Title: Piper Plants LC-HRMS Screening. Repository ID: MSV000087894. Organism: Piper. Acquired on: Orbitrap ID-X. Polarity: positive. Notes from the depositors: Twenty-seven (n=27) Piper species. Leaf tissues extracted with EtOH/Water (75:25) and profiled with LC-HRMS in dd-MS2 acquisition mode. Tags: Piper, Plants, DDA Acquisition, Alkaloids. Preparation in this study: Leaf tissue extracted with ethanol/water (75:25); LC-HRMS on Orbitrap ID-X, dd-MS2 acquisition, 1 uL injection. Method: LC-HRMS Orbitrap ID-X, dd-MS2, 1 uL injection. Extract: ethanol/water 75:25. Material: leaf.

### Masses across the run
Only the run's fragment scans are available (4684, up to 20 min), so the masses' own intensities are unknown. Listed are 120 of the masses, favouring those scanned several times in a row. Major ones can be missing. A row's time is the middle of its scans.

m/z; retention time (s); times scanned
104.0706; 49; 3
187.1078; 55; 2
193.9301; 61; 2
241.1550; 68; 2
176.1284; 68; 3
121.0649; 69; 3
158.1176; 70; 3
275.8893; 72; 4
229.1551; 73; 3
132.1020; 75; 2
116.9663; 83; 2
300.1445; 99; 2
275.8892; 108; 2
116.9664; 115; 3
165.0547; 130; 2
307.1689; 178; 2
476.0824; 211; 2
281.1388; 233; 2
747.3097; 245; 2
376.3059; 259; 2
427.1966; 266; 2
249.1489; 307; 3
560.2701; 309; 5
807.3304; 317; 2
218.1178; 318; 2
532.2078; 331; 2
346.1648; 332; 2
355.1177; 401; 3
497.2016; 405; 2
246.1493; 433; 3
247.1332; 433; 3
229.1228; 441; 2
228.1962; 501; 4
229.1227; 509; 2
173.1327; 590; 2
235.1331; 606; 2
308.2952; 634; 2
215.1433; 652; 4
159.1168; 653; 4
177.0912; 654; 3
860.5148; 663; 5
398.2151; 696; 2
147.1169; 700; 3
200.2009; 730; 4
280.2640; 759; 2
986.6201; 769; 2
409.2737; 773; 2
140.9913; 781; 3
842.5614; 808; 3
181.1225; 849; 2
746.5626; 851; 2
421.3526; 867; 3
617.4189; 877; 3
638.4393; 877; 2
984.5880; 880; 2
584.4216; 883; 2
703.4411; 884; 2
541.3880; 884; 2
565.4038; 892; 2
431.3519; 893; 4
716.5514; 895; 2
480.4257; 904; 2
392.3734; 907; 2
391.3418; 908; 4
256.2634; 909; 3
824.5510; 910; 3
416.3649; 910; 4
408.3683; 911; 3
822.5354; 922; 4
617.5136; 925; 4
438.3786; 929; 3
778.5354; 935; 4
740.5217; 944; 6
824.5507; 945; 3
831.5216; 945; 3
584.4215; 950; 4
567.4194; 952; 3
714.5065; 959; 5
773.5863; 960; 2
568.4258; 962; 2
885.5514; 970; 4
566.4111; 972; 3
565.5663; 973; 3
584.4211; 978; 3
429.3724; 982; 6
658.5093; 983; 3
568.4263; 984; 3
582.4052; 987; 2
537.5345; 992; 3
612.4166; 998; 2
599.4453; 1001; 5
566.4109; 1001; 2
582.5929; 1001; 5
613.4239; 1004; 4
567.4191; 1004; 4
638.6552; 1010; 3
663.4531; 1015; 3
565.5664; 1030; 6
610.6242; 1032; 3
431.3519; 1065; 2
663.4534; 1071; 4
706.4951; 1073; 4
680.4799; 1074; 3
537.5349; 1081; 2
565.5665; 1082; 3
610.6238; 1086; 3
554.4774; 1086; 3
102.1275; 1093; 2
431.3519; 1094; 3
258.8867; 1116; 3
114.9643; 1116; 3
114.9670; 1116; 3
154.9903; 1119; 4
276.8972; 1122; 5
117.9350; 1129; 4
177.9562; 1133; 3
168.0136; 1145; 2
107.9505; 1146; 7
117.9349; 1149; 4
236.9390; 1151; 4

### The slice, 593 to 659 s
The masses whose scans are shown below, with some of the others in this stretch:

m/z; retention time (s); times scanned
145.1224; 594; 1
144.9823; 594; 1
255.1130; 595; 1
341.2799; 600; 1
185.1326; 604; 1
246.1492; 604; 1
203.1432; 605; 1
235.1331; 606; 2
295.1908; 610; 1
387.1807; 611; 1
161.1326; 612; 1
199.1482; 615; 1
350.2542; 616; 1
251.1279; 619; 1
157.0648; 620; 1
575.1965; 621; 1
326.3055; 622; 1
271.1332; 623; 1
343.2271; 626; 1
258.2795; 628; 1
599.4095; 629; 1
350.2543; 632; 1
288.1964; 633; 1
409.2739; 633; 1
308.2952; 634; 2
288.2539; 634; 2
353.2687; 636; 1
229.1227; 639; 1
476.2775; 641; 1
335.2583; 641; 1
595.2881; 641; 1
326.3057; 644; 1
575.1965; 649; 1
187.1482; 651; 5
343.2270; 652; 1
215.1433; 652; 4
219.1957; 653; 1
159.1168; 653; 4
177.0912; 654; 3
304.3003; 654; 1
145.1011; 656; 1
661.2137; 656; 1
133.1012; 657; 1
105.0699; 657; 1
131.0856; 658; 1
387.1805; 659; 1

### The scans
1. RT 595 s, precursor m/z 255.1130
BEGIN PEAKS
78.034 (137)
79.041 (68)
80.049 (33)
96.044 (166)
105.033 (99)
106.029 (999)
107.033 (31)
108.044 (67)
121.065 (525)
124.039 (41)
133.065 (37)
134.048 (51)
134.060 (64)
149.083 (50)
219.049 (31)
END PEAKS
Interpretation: [M+H-H2O]+ of C15H16N2O3; a weak lead is COc1ccc(C(O)CNC(=O)c2cccnc2)cc1 or something close to it.
Peak assignments: 78.034 C5H4N+; 96.044 C5H6NO+; 105.033 C7H5O+; 106.029 C6H4NO+; 108.044 C6H6NO+; 121.065 C8H9O+; 124.039 C6H6NO2+; 134.060 C8H8NO+
Possible structures (probability): COc1ccc(C(O)CNC(=O)c2cccnc2)cc1 as [M+H-H2O]+, p=41%; N-[(Z)-2-(4-methoxyphenyl)ethenyl]pyridine-3-carboxamide, COc1ccc(C=CNC(=O)c2cccnc2)cc1 as [M+H]+, p=7%; other, p=52%

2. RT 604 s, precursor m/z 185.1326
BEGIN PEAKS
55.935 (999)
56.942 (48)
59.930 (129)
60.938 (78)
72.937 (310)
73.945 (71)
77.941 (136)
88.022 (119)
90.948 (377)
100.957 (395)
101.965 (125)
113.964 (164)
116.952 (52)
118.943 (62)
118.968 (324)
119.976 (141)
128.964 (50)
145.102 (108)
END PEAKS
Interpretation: The ion is C14H17+. Another ion of the same compound would help confirm this. Much of the strong signal is not assigned to this ion.

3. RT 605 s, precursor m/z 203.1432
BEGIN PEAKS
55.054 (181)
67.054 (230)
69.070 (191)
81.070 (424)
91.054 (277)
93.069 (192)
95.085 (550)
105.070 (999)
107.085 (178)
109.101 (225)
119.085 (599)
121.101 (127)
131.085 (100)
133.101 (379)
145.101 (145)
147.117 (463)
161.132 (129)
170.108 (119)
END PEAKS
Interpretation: The ion is C14H19O+.
Peak assignments: 55.054 C4H7+; 67.054 C5H7+; 69.070 C5H9+; 81.070 C6H9+; 91.054 C7H7+; 93.069 C7H9+; 95.085 C7H11+; 105.070 C8H9+ (loss of C6H10O); 107.085 C8H11+ (loss of C6H8O); 109.101 C8H13+ (loss of C6H6O); 119.085 C9H11+ (loss of C5H8O); 121.101 C9H13+ (loss of C5H6O); 131.085 C10H11+ (loss of C4H8O); 133.101 C10H13+ (loss of C4H6O); 145.101 C11H13+ (loss of C3H6O); 147.117 C11H15+ (loss of C3H4O); 161.132 C12H17+ (loss of C2H2O); 170.108 C13H14+•

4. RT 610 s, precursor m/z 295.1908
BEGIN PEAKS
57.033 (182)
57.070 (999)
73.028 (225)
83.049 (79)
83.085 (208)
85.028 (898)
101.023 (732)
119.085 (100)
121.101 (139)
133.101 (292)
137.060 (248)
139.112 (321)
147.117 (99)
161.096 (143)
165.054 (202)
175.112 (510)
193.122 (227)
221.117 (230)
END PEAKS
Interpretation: The ion is C17H27O4+.
Peak assignments: 57.033 C3H5O+; 57.070 C4H9+; 73.028 C3H5O2+; 83.049 C5H7O+; 83.085 C6H11+; 85.028 C4H5O2+; 101.023 C4H5O3+; 119.085 C9H11+; 121.101 C9H13+; 133.101 C10H13+; 137.060 C8H9O2+; 139.112 C9H15O+; 147.117 C11H15+; 161.096 C11H13O+; 165.054 C9H9O3+; 175.112 C12H15O+; 193.122 C12H17O2+; 221.117 C13H17O3+ (loss of C4H10O)

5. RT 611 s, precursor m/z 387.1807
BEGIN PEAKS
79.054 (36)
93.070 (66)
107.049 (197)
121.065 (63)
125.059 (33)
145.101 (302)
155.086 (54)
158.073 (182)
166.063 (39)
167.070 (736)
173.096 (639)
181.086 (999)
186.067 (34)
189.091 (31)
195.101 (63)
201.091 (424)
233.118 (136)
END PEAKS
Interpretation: Putatively Fragransin B2 (C22H28O7, [M+H-H2O]+): COc1cc(C2OC(c3cc(OC)c(O)c(OC)c3)C(C)C2C)cc(OC)c1O.
Peak assignments: 107.049 C7H7O+; 121.065 C8H9O+; 145.101 C11H13+; 158.073 C11H10O+•; 167.070 C9H11O3+; 173.096 C12H13O+; 181.086 C10H13O3+; 195.101 C11H15O3+; 201.091 C13H13O2+; 233.118 C14H17O3+

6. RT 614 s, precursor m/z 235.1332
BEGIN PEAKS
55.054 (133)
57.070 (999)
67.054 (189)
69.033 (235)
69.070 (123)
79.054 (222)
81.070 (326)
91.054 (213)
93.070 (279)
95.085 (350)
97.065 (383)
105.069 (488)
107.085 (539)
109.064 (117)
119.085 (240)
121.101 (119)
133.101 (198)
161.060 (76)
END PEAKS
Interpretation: The ion is C14H19O3+.
Peak assignments: 55.054 C4H7+; 57.070 C4H9+; 67.054 C5H7+; 69.033 C4H5O+; 69.070 C5H9+; 79.054 C6H7+; 81.070 C6H9+; 91.054 C7H7+; 93.070 C7H9+; 95.085 C7H11+; 97.065 C6H9O+; 105.069 C8H9+; 107.085 C8H11+; 109.064 C7H9O+; 119.085 C9H11+; 121.101 C9H13+; 133.101 C10H13+; 161.060 C10H9O2+ (loss of C4H10O)

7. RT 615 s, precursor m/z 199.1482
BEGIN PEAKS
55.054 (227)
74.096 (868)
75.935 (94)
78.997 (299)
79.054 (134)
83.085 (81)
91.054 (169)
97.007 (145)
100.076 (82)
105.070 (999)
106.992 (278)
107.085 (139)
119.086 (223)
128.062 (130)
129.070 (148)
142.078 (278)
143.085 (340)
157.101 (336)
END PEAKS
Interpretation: The ion is C15H19+.
Peak assignments: 55.054 C4H7+; 79.054 C6H7+; 83.085 C6H11+; 91.054 C7H7+; 105.070 C8H9+ (loss of C7H10); 107.085 C8H11+ (loss of C7H8); 119.086 C9H11+ (loss of C6H8); 128.062 C10H8+•; 129.070 C10H9+ (loss of C5H10); 142.078 C11H10+•; 143.085 C11H11+ (loss of C4H8); 157.101 C12H13+ (loss of C3H6)

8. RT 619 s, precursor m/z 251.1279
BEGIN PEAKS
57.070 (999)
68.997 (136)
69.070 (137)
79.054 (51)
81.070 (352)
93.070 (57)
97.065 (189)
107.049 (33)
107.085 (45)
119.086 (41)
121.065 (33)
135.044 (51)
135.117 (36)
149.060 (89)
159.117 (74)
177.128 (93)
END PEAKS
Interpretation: C14H19O4+; most likely C14H18O4 as [M+H]+. No structure assigned.
Peak assignments: 57.070 C4H9+; 68.997 C3HO2+; 69.070 C5H9+; 79.054 C6H7+; 81.070 C6H9+; 93.070 C7H9+; 97.065 C6H9O+; 107.085 C8H11+; 119.086 C9H11+; 135.044 C8H7O2+; 149.060 C9H9O2+; 159.117 C12H15+ (loss of C2H4O4); 177.128 C12H17O+ (loss of C2H2O3)
Possible structures for C14H18O4 [M+H]+ (probability): 3,6-ditert-butylfuro[3,2-b]furan-2,5-dione, CC(C)(C)C1=C2OC(=O)C(C(C)(C)C)=C2OC1=O, p=10%; 1,4-ditert-butylfuro[3,4-c]furan-3,6-dione, CC(C)(C)C1=C2C(=O)OC(C(C)(C)C)=C2C(=O)O1, p=7%; C=CC1(C)COC(=O)C12OC(C(C)CC)=CC2=O, p=6%; other, p=77%

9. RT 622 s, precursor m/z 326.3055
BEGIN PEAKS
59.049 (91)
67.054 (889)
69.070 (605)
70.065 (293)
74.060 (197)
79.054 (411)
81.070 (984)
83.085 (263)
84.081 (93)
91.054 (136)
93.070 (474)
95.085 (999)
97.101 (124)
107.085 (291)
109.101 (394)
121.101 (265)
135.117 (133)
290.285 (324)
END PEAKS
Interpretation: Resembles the [M+H]+ spectrum of SPB 18:1;O2 (m/z 300.2897); the precursor differs by +C2H2. Likely C20H39NO2, observed as [M+H]+. The formula is firmer than the structure.
Peak assignments: 67.054 C5H7+; 69.070 C5H9+; 70.065 C4H8N+; 79.054 C6H7+; 81.070 C6H9+; 83.085 C6H11+; 84.081 C5H10N+; 91.054 C7H7+; 93.070 C7H9+; 95.085 C7H11+; 97.101 C7H13+; 107.085 C8H11+; 109.101 C8H13+; 121.101 C9H13+; 135.117 C10H15+

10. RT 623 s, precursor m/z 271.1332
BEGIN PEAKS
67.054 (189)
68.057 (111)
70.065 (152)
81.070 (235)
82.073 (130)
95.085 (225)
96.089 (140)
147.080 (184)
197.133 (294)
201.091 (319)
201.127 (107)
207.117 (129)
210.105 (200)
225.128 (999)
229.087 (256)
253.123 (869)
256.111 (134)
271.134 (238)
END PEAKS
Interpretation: The ion is best explained as C17H19O3+.
Peak assignments: 67.054 C5H7+; 81.070 C6H9+; 95.085 C7H11+; 147.080 C10H11O+; 197.133 C15H17+ (loss of C2H2O3); 201.091 C13H13O2+ (loss of C4H6O); 201.127 C14H17O+ (loss of C3H2O2); 207.117 C16H15+ (loss of CH2O2 + H2O); 210.105 C15H14O+•; 225.128 C16H17O+ (loss of CH2O2); 253.123 C17H17O2+ (loss of H2O); 271.134 C17H19O3+ (precursor)

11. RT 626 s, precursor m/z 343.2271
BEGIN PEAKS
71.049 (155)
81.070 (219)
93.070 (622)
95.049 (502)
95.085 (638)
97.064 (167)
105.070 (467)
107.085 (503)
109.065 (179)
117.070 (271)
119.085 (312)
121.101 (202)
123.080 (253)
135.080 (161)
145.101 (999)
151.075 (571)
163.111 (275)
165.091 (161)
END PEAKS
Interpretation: The ion is C22H31O3+.
Peak assignments: 71.049 C4H7O+; 81.070 C6H9+; 93.070 C7H9+; 95.049 C6H7O+; 95.085 C7H11+; 97.064 C6H9O+; 105.070 C8H9+; 107.085 C8H11+; 109.065 C7H9O+; 117.070 C9H9+; 119.085 C9H11+; 121.101 C9H13+; 123.080 C8H11O+; 135.080 C9H11O+; 145.101 C11H13+; 151.075 C9H11O2+; 163.111 C11H15O+; 165.091 C10H13O2+

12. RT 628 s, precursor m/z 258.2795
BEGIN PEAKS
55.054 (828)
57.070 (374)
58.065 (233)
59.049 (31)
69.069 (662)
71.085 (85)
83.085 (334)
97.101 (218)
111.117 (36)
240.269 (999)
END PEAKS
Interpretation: C16H36NO+; most likely C16H35NO as [M+H]+. No structure assigned.
Peak assignments: 55.054 C4H7+; 57.070 C4H9+; 58.065 C3H8N+; 69.069 C5H9+; 71.085 C5H11+; 83.085 C6H11+; 97.101 C7H13+; 240.269 C16H34N+ (loss of H2O)
Possible structures for C16H35NO [M+H]+ (probability): 1-aminohexadecan-2-ol, CCCCCCCCCCCCCCC(O)CN, p=22%; CCCCCCCCCCCCC(O)CCCN (in silico), p=3%; other, p=75%

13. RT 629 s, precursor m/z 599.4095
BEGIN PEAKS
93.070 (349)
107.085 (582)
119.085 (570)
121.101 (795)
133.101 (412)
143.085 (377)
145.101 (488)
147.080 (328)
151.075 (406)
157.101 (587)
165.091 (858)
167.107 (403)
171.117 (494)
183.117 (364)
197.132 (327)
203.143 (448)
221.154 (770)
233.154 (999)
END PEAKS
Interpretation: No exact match. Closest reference: Antheraxanthin, CC(C=CC=C(C)C=CC1=C(C)CC(O)CC1(C)C)=CC=CC=C(C)C=CC=C(C)C=CC12OC1(C)CC(O)CC2(C)C ([M+H]+ 585.4302), shifted by +13.9793 (+O -H2). So [M+H]+ of C40H54O4. The scaffold is a hypothesis.
Peak assignments: 93.070 C7H9+; 107.085 C8H11+; 119.085 C9H11+; 121.101 C9H13+; 133.101 C10H13+; 143.085 C11H11+; 145.101 C11H13+; 147.080 C10H11O+; 157.101 C12H13+; 165.091 C10H13O2+; 171.117 C13H15+; 183.117 C14H15+; 197.132 C15H17+; 203.143 C14H19O+; 221.154 C14H21O2+

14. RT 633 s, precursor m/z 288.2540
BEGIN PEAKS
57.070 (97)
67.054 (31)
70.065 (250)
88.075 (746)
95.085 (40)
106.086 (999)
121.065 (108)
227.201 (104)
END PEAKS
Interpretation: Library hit: Lauryl diethanolamide; C16H33NO3; [M+H]+; C(O)CN(CCO)C(=O)CCCCCCCCCCC. Chain isomers are possible.
Peak assignments: 57.070 C4H9+; 67.054 C5H7+; 70.065 C4H8N+; 88.075 C4H10NO+; 95.085 C7H11+; 106.086 C4H12NO2+; 227.201 C14H27O2+ (loss of C2H7NO)

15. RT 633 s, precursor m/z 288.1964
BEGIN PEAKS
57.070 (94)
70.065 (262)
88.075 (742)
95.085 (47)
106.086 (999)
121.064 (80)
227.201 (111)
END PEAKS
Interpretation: The ion is C18H26NO2+.
Peak assignments: 57.070 C4H9+; 95.085 C7H11+; 121.064 C8H9O+

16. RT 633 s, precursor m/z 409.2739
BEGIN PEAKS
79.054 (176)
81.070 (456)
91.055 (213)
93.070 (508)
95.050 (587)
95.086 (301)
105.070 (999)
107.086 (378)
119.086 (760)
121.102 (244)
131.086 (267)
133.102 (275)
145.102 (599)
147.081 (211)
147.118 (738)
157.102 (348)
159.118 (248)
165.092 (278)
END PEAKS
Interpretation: Fragments with one fitting formula: 105.070 C8H9+, 95.086 C7H11+, 95.050 C6H7O+, 93.070 C7H9+, 91.055 C7H7+, 81.070 C6H9+, 79.054 C6H7+. Often a marker: 91.055 (benzyl or tropylium); isomers are possible.

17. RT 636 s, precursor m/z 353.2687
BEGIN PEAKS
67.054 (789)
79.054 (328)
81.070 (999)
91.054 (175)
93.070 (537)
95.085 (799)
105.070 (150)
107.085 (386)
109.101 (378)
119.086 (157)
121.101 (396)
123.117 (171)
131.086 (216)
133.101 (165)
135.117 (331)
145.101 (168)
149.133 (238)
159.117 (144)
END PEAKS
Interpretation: Lipid MG 18:3 (C21H36O4, [M+H]+); chains and positions are not fixed.
Peak assignments: 67.054 C5H7+; 79.054 C6H7+; 81.070 C6H9+; 91.054 C7H7+; 93.070 C7H9+; 95.085 C7H11+; 105.070 C8H9+; 107.085 C8H11+; 109.101 C8H13+; 119.086 C9H11+; 121.101 C9H13+; 123.117 C9H15+; 131.086 C10H11+; 133.101 C10H13+; 135.117 C10H15+; 145.101 C11H13+; 149.133 C11H17+; 159.117 C12H15+

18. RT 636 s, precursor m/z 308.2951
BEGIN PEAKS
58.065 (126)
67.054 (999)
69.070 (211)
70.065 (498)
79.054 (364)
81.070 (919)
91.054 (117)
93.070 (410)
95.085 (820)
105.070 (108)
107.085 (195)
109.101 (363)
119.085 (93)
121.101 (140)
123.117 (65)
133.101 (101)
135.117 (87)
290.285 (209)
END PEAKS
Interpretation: A weak lead: SPB 20:3;O, C20H37NO, [M+H]+.
Peak assignments: 58.065 C3H8N+; 67.054 C5H7+; 69.070 C5H9+; 70.065 C4H8N+; 79.054 C6H7+; 81.070 C6H9+; 91.054 C7H7+; 93.070 C7H9+; 95.085 C7H11+; 105.070 C8H9+; 107.085 C8H11+; 109.101 C8H13+; 119.085 C9H11+; 121.101 C9H13+; 123.117 C9H15+; 133.101 C10H13+; 135.117 C10H15+

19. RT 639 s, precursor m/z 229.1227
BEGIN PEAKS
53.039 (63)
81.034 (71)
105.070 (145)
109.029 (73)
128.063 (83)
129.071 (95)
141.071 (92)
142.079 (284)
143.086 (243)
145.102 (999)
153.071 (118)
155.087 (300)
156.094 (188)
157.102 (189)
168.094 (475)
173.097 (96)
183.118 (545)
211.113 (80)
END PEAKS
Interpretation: Best ion formula, uncertain: C15H17O2+. Another ion of the same compound would help confirm this.

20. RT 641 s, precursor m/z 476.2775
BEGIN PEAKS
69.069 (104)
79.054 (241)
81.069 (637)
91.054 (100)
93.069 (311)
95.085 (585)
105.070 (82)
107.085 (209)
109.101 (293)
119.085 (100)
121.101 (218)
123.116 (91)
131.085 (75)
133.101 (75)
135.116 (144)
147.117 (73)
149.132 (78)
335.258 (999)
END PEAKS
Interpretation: [M+H]+ of LPE 18:3, C23H42NO7P (rule-based lipid annotation). Double-bond position and branching are not determined.
Peak assignments: 69.069 C5H9+; 79.054 C6H7+; 81.069 C6H9+; 91.054 C7H7+; 93.069 C7H9+; 95.085 C7H11+; 105.070 C8H9+; 107.085 C8H11+; 109.101 C8H13+; 119.085 C9H11+; 121.101 C9H13+; 123.116 C9H15+; 131.085 C10H11+; 133.101 C10H13+; 135.116 C10H15+; 147.117 C11H15+; 149.132 C11H17+; 335.258 C21H35O3+

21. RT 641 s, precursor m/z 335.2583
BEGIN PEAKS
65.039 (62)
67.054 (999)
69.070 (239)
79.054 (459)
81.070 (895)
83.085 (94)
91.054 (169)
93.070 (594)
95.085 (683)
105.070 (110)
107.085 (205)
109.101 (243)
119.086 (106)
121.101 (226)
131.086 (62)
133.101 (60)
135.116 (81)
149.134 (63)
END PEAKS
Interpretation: The ion is C21H35O3+.
Peak assignments: 65.039 C5H5+; 67.054 C5H7+; 69.070 C5H9+; 79.054 C6H7+; 81.070 C6H9+; 83.085 C6H11+; 91.054 C7H7+; 93.070 C7H9+; 95.085 C7H11+; 105.070 C8H9+; 107.085 C8H11+; 109.101 C8H13+; 119.086 C9H11+; 121.101 C9H13+; 131.086 C10H11+; 133.101 C10H13+; 135.116 C10H15+

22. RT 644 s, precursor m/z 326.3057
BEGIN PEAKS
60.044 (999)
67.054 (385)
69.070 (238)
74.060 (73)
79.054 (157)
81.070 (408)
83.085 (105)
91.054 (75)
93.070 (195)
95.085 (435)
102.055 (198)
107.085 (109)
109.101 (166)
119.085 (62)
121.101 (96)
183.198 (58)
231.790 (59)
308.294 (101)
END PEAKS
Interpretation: C20H40NO2+; most likely C20H39NO2 as [M+H]+. No structure assigned.
Peak assignments: 60.044 C2H6NO+; 67.054 C5H7+; 69.070 C5H9+; 74.060 C3H8NO+; 79.054 C6H7+; 81.070 C6H9+; 83.085 C6H11+; 91.054 C7H7+; 93.070 C7H9+; 95.085 C7H11+; 102.055 C4H8NO2+; 107.085 C8H11+; 109.101 C8H13+; 119.085 C9H11+; 121.101 C9H13+; 308.294 C20H38NO+ (loss of H2O)

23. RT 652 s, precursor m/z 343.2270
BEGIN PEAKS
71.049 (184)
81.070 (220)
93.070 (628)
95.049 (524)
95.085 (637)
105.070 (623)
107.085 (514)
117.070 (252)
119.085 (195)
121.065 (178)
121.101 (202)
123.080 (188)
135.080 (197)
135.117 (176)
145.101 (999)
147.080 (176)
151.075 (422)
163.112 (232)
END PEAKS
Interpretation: The ion is C22H31O3+.
Peak assignments: 71.049 C4H7O+; 81.070 C6H9+; 93.070 C7H9+; 95.049 C6H7O+; 95.085 C7H11+; 105.070 C8H9+; 107.085 C8H11+; 117.070 C9H9+; 119.085 C9H11+; 121.065 C8H9O+; 121.101 C9H13+; 123.080 C8H11O+; 135.080 C9H11O+; 135.117 C10H15+; 145.101 C11H13+; 147.080 C10H11O+; 151.075 C9H11O2+; 163.112 C11H15O+

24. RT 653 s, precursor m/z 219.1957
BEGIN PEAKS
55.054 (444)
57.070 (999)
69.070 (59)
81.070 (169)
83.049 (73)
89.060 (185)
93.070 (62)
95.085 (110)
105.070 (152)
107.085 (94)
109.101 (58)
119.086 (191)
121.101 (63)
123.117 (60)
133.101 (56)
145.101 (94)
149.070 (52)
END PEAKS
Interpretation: C12H27O3+; most likely C12H26O3 as [M+H]+. No structure assigned.
Peak assignments: 55.054 C4H7+; 57.070 C4H9+; 69.070 C5H9+; 81.070 C6H9+; 83.049 C5H7O+; 93.070 C7H9+; 95.085 C7H11+; 107.085 C8H11+; 109.101 C8H13+; 121.101 C9H13+; 123.117 C9H15+
Possible structures for C12H26O3 [M+H]+ (probability): 1-[2-(2-butoxyethoxy)ethoxy]butane, CCCCOCCOCCOCCCC, p=15%; 2-(2-octoxyethoxy)ethanol, CCCCCCCCOCCOCCO, p=3%; other, p=82%

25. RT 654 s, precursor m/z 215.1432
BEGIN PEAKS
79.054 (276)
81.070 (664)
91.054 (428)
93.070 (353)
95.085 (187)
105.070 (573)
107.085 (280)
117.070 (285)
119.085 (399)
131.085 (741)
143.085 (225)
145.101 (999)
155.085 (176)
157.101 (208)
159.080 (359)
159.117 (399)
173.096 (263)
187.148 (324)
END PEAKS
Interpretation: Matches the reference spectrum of 8a-methyl-3,5-dimethylidene-dodecahydronaphtho[2,3-b]furan-2-one. Formula C15H20O2, ion [M+H-H2O]+, structure C1C2OC(=O)C(=C)C2CC2C(=C)CCCC12C. No standard was run, so an isomer is possible.
Peak assignments: 79.054 C6H7+; 81.070 C6H9+; 91.054 C7H7+; 93.070 C7H9+; 95.085 C7H11+; 105.070 C8H9+; 107.085 C8H11+; 117.070 C9H9+ (loss of C6H10O); 119.085 C9H11+ (loss of C6H8O); 131.085 C10H11+ (loss of C5H8O); 143.085 C11H11+ (loss of C4H8O); 145.101 C11H13+ (loss of C4H6O); 155.085 C12H11+ (loss of C3H8O); 157.101 C12H13+ (loss of C3H6O); 159.080 C11H11O+ (loss of C4H8); 159.117 C12H15+ (loss of C3H4O); 173.096 C12H13O+ (loss of C3H6); 187.148 C14H19+ (loss of CO)

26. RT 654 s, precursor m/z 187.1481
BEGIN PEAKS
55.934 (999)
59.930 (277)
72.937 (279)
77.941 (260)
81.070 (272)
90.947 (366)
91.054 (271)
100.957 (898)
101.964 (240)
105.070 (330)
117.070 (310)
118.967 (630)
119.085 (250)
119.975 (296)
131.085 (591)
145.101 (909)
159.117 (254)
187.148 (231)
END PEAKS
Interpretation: The ion is C14H19+. A better scan would help confirm this. Much of the strong signal is not assigned to this ion.

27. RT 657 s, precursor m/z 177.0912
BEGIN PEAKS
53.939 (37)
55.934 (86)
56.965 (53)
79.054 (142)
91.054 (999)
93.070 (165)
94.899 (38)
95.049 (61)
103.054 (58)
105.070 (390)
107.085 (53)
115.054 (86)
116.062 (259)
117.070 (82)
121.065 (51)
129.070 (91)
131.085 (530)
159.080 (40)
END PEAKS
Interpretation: The ion is C11H13O2+.
Peak assignments: 79.054 C6H7+ (loss of C5H6O2); 91.054 C7H7+ (loss of C4H6O2); 93.070 C7H9+ (loss of C4H4O2); 95.049 C6H7O+ (loss of C5H6O); 103.054 C8H7+ (loss of C3H6O2); 105.070 C8H9+ (loss of C3H4O2); 107.085 C8H11+ (loss of C3H2O2); 115.054 C9H7+ (loss of C2H6O2); 116.062 C9H8+•; 117.070 C9H9+ (loss of C2H4O2); 121.065 C8H9O+ (loss of C3H4O); 129.070 C10H9+ (loss of CH4O2); 131.085 C10H11+ (loss of CH2O2); 159.080 C11H11O+ (loss of H2O)

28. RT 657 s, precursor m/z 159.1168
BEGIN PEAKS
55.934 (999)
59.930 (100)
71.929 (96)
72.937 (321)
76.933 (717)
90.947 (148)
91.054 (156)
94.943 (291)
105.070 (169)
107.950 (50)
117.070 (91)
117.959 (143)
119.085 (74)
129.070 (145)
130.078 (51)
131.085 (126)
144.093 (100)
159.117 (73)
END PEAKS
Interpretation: The ion is C12H15+. May be an in-source fragment. Much of the strong signal is not assigned to this ion.

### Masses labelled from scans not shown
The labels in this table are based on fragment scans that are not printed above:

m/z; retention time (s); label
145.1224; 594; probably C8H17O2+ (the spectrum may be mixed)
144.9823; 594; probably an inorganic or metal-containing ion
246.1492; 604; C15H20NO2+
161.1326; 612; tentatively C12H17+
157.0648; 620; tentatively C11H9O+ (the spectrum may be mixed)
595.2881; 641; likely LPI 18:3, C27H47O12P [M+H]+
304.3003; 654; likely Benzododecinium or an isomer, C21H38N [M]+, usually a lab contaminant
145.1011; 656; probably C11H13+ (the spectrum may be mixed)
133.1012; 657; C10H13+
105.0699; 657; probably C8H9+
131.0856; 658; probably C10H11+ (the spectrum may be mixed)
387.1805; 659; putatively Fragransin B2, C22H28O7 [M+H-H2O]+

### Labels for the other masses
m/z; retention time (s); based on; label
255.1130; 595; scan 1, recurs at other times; tentatively COc1ccc(C(O)CNC(=O)c2cccnc2)cc1 or an isomer, C15H16N2O3 [M+H-H2O]+ (perhaps background, or a peak's tail)
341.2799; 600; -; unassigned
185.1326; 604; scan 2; probably C14H17+ (the spectrum may be mixed)
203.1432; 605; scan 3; C14H19O+
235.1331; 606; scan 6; C14H19O3+
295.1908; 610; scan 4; C17H27O4+
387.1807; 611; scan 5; putatively Fragransin B2, C22H28O7 [M+H-H2O]+
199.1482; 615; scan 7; C15H19+
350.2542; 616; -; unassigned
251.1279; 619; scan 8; probably C14H18O4 [M+H]+
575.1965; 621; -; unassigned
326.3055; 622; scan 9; probably C20H39NO2 [M+H]+
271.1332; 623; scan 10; C17H19O3+
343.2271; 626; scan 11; C22H31O3+
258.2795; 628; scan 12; probably C16H35NO [M+H]+
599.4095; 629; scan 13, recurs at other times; probably C40H54O4 [M+H]+ (perhaps background, or a peak's tail)
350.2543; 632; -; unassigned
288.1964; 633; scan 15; C18H26NO2+
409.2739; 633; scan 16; unassigned
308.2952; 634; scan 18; tentatively SPB 20:3;O, C20H37NO [M+H]+
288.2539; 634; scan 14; putatively Lauryl diethanolamide or an isomer, C16H33NO3 [M+H]+, usually a lab contaminant
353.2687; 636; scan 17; MG 18:3, C21H36O4 [M+H]+
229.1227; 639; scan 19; tentatively C15H17O2+
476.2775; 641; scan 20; LPE 18:3, C23H42NO7P [M+H]+
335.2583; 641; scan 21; C21H35O3+
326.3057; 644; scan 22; probably C20H39NO2 [M+H]+
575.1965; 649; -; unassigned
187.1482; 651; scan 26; probably C14H19+ (the spectrum may be mixed)
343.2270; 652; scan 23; C22H31O3+
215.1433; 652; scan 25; putatively 8a-methyl-3,5-dimethylidene-dodecahydronaphtho[2,3-b]furan-2-one, C15H20O2 [M+H-H2O]+
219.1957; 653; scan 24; probably C12H26O3 [M+H]+
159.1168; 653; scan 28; probably C12H15+ (the spectrum may be mixed)
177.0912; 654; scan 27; C11H13O2+
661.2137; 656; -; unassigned